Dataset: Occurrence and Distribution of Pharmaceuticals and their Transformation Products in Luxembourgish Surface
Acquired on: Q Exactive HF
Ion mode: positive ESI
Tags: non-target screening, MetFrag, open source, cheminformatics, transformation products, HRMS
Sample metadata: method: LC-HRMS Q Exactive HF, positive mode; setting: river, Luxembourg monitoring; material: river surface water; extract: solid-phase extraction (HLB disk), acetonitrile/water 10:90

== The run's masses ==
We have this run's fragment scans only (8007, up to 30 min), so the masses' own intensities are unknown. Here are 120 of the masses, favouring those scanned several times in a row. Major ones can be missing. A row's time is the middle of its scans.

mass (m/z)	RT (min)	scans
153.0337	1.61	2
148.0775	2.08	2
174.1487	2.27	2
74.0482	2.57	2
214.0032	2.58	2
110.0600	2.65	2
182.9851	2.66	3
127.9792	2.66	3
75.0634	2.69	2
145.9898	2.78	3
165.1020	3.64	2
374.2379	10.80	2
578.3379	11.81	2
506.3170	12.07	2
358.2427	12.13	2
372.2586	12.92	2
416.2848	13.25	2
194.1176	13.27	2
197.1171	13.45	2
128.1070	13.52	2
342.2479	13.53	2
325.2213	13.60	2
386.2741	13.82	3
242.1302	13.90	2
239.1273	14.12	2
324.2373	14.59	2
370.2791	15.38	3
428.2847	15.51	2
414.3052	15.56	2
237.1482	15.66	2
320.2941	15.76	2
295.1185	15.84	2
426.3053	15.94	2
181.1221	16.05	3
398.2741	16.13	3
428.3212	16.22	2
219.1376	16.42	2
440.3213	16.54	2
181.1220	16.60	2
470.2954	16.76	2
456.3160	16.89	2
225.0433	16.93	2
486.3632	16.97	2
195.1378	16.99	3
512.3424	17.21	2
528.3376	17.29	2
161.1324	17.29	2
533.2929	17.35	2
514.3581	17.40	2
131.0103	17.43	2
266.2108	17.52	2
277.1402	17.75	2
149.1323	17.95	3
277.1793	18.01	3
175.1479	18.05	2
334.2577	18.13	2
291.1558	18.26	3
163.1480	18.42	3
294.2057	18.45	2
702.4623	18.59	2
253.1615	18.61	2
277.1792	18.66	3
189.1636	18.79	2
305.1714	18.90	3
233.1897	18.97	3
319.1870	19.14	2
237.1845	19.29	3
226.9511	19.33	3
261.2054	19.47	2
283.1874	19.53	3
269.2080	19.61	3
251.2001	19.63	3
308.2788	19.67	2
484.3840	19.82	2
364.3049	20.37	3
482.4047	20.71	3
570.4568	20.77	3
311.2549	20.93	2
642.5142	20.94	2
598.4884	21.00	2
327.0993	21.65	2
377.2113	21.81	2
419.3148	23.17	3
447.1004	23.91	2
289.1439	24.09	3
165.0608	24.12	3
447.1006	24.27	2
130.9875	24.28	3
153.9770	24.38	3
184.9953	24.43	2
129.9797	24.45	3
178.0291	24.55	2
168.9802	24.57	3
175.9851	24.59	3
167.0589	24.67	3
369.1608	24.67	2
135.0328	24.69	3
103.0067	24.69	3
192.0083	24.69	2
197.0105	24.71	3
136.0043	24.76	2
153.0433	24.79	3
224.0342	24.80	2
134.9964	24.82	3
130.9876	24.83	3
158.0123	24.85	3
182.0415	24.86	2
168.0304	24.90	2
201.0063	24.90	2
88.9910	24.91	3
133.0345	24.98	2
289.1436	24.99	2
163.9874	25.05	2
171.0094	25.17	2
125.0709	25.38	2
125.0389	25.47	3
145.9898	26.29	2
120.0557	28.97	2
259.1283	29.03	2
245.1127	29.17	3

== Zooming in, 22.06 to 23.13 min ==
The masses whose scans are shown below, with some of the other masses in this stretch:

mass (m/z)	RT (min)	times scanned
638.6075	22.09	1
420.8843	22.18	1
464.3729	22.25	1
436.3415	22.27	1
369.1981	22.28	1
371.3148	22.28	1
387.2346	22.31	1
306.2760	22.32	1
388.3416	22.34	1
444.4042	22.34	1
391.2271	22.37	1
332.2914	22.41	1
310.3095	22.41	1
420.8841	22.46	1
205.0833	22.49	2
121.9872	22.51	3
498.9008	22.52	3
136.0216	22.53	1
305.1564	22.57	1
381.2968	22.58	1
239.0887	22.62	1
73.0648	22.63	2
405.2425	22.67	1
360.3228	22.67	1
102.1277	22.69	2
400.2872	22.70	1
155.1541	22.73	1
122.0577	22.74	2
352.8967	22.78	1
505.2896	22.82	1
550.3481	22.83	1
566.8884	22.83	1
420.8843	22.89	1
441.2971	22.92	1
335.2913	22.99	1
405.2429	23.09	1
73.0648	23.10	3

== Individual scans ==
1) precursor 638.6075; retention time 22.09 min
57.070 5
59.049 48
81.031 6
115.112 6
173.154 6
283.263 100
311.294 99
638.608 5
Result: Ion formula probably C40H80NO4+.
Annotated peaks:
- 638.608 = C40H80NO4+ (precursor)
- 311.294 = C20H39O2+
- 283.263 = C18H35O2+
- 173.154 = C10H21O2+
- 115.112 = C7H15O+
- 59.049 = C3H7O+
- 57.070 = C4H9+

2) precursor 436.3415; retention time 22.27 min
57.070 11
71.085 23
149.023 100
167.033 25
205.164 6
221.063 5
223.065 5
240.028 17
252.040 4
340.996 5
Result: Ion C26H46NO4+, likely [M+NH4]+ of C26H42O4; structure open. Class: Benzene and substituted derivatives.
Annotated peaks:
- 167.033 = C8H7O4+
- 149.023 = C8H5O3+
- 71.085 = C5H11+
- 57.070 = C4H9+
Ranked candidates for C26H42O4 [M+NH4]+:
- Dinonyl phthalate, CCCCCCCCCOC(=O)c1ccccc1C(=O)OCCCCCCCCC 11%
- Octyl decyl phthalate, CCCCCCCCCCOC(=O)c1ccccc1C(=O)OCCCCCCCC 5%
- 1-O-heptyl 2-O-undecyl benzene-1,2-dicarboxylate, CCCCCCCCCCCOC(=O)c1ccccc1C(=O)OCCCCCCC 4%
- bis(2-ethylheptyl) benzene-1,2-dicarboxylate, CCCCCC(CC)COC(=O)c1ccccc1C(=O)OCC(CC)CCCCC 3%
- none of these 77%

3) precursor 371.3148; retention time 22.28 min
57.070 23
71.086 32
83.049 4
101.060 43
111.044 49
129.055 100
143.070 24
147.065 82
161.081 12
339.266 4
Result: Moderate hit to Di(2-ethylhexyl) adipate, CCCCC(CC)COC(=O)CCCCC(=O)OCC(CC)CCCC; C22H42O4 as [M+H]+. The formula is firmer than the structure.
Annotated peaks:
- 147.065 = C6H11O4+
- 129.055 = C6H9O3+
- 111.044 = C6H7O2+
- 101.060 = C5H9O2+
- 83.049 = C5H7O+
- 71.086 = C5H11+
- 57.070 = C4H9+

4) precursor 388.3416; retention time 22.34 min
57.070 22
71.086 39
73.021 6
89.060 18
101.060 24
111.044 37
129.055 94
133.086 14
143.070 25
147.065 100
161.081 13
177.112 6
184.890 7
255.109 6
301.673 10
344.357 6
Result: Comes out with scan 3, and together they fit one molecule, C22H42O4, as [M+H]+ there and [M+NH4]+ here. C22H42O4, seen as [M+NH4]+; assigned to Di(2-ethylhexyl) adipate, CCCCC(CC)COC(=O)CCCCC(=O)OCC(CC)CCCC. Class: Fatty Acyls.
Annotated peaks:
- 161.081 = C7H13O4+
- 147.065 = C6H11O4+
- 143.070 = C7H11O3+
- 129.055 = C6H9O3+
- 111.044 = C6H7O2+
- 101.060 = C5H9O2+
- 71.086 = C5H11+
- 57.070 = C4H9+ (*CCCC)
Ranked candidates for C22H42O4 [M+NH4]+:
- Di(2-ethylhexyl) adipate, CCCCC(CC)COC(=O)CCCCC(=O)OCC(CC)CCCC 91%
- none of these 9%

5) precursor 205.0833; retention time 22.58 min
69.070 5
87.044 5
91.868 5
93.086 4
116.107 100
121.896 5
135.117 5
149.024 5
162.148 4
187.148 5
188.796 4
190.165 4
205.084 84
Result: Fragments with one fitting formula: 87.044 C4H7O2+.

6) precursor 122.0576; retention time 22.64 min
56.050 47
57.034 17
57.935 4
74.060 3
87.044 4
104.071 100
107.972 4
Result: Ion formula probably C7H8NO+.

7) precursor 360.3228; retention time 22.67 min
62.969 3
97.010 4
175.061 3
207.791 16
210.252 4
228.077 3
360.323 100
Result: Ion formula C22H43NNaO+; adduct and structure open. Another ion of the same compound would help confirm this.

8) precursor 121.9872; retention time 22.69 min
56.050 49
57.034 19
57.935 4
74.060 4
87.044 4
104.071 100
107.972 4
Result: Reads as inorganic or metal-containing ion. A better scan would help confirm this.

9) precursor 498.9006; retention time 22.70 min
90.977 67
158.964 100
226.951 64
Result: Reads as salt cluster ion.

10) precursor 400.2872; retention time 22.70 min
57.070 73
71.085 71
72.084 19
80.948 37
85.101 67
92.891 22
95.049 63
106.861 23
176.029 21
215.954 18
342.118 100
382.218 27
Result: Fragments with one fitting formula: 85.101 C6H13+, 71.085 C5H11+, 57.070 C4H9+.

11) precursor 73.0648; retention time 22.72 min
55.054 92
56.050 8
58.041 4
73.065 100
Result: Ion C4H9O+, likely [M+H]+ of C4H8O; structure open.
Annotated peaks:
- 73.065 = C4H9O+ (precursor)
- 55.054 = C4H7+ (H2O lost)
Ranked candidates for C4H8O [M+H]+:
- Butanone, CCC(C)=O 31%
- 2-methylpropanal, CC(C)C=O 13%
- Tetrahydrofuran, C1CCOC1 7%
- 3-Buten-1-ol, C=CCCO 6%
- Cyclobutanol, OC1CCC1 3%
- none of these 40%

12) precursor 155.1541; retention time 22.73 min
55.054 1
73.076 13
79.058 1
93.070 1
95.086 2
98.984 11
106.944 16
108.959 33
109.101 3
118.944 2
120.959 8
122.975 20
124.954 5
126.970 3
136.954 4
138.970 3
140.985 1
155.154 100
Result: Fragments with one fitting formula: 109.101 C8H13+, 95.086 C7H11+, 73.076 C3H9N2+.

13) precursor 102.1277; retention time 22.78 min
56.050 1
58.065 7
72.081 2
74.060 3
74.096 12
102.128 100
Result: Likely Triethylamine, CCN(CC)CC (C6H15N, [M+H]+). Class: Organonitrogen compounds.
Annotated peaks:
- 102.128 = C6H16N+ (precursor)
- 74.096 = C4H12N+ (C2H4 lost)
- 72.081 = C4H10N+ (C2H6 lost)
- 58.065 = C3H8N+ (C3H8 lost)
Ranked candidates for C6H15N [M+H]+:
- Triethylamine, CCN(CC)CC 77%
- none of these 23%

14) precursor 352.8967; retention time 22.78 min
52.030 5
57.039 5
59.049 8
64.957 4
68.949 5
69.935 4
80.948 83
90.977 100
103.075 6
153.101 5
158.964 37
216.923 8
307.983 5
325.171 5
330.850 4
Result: Reads as inorganic or metal-containing ion.

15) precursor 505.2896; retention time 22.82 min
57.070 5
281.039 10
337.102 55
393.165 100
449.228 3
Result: Ion formula probably C29H46O3PS+.
Annotated peaks:
- 393.165 = C21H30O3PS+
- 337.102 = C17H22O3PS+
- 281.039 = C13H14O3PS+
- 57.070 = C4H9+
Ranked candidates for C29H45O3PS [M+H]+:
- CSP(=O)(Oc1ccc(C(C)(C)C)cc1C(C)(C)C)Oc1ccc(C(C)(C)C)cc1C(C)(C)C (in silico) 16%
- none of these 84%

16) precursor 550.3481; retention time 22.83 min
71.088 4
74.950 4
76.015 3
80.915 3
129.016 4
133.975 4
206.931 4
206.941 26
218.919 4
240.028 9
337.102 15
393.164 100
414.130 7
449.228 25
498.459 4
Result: Tentative formulas, best first: C25H54NNaO8P+, score 0.48.

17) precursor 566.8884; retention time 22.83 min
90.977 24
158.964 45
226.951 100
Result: Reads as salt cluster ion.

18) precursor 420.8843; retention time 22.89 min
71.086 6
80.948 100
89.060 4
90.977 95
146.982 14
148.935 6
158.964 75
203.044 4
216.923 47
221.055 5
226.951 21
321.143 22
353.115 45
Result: Reads as inorganic or metal-containing ion.

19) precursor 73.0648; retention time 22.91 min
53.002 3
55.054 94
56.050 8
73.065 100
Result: Ion C4H9O+, likely [M+H]+ of C4H8O; structure open.
Annotated peaks:
- 73.065 = C4H9O+ (precursor)
- 55.054 = C4H7+ (H2O lost)
Ranked candidates for C4H8O [M+H]+:
- Butanone, CCC(C)=O 31%
- 2-methylpropanal, CC(C)C=O 13%
- Tetrahydrofuran, C1CCOC1 7%
- 3-Buten-1-ol, C=CCCO 6%
- Cyclobutanol, OC1CCC1 3%
- none of these 40%

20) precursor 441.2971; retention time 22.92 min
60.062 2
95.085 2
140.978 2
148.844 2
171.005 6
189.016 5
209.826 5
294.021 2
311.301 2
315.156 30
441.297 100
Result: [M+Na]+ of C26H42O4; a weak lead is Diisononyl phthalate, CC(C)CCCCCCOC(=O)c1ccccc1C(=O)OCCCCCCC(C)C or something close to it. Class: Benzene and substituted derivatives.
Annotated peaks:
- 441.297 = C26H42NaO4+ (precursor)
- 315.156 = C17H24NaO4+
- 189.016 = C8H6NaO4+
- 95.085 = C7H11+

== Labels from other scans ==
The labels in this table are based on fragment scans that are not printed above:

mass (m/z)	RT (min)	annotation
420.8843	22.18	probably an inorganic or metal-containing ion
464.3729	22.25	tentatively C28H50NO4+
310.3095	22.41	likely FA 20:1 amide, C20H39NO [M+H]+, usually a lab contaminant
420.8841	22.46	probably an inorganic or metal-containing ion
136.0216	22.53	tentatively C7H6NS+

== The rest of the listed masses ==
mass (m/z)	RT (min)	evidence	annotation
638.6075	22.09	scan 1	tentatively C40H80NO4+
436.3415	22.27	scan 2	probably C26H42O4 [M+NH4]+
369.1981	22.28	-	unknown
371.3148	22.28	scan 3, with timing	probably [M+H]+ of the molecule that gives 388.3416 (Di(2-ethylhexyl) adipate), usually a lab contaminant
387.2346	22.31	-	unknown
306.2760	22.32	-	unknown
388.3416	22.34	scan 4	Di(2-ethylhexyl) adipate, C22H42O4 [M+NH4]+, usually a lab contaminant
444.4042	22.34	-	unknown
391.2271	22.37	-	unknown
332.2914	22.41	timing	probably [M+Na]+ of the molecule that gives 310.3095 (likely FA 20:1 amide), usually a lab contaminant
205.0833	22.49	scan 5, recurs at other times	unknown (perhaps background, or a peak's tail)
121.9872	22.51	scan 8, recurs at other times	probably an inorganic or metal-containing ion (perhaps background, or a peak's tail)
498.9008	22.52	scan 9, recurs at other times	probably a salt cluster ion (perhaps background, or a peak's tail)
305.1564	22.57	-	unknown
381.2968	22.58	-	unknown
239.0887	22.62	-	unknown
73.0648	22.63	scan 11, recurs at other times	probably C4H8O [M+H]+ (perhaps background, or a peak's tail)
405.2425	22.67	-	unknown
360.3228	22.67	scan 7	probably C22H43NNaO+
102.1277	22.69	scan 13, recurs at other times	likely Triethylamine, C6H15N [M+H]+, usually a lab contaminant (perhaps background, or a peak's tail)
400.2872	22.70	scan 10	unknown
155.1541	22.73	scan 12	unknown
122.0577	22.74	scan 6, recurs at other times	tentatively C7H8NO+ (perhaps background, or a peak's tail)
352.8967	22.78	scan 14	probably an inorganic or metal-containing ion
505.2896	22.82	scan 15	tentatively C29H46O3PS+
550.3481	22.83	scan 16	unknown
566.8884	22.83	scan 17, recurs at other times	probably a salt cluster ion (perhaps background, or a peak's tail)
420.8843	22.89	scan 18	probably an inorganic or metal-containing ion
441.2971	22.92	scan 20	tentatively Diisononyl phthalate or an isomer, C26H42O4 [M+Na]+, usually a lab contaminant
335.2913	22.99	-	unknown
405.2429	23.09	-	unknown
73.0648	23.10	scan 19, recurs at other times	probably C4H8O [M+H]+ (perhaps background, or a peak's tail)

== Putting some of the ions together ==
- At 22.34 min, 2 masses probably come from one molecule, Di(2-ethylhexyl) adipate (C22H42O4), usually a lab contaminant: 388.3416 [M+NH4]+ and 371.3148 [M+H]+.
- At 22.41 min, 2 masses probably come from one molecule, likely FA 20:1 amide (C20H39NO), usually a lab contaminant: 310.3095 [M+H]+ and 332.2914 [M+Na]+.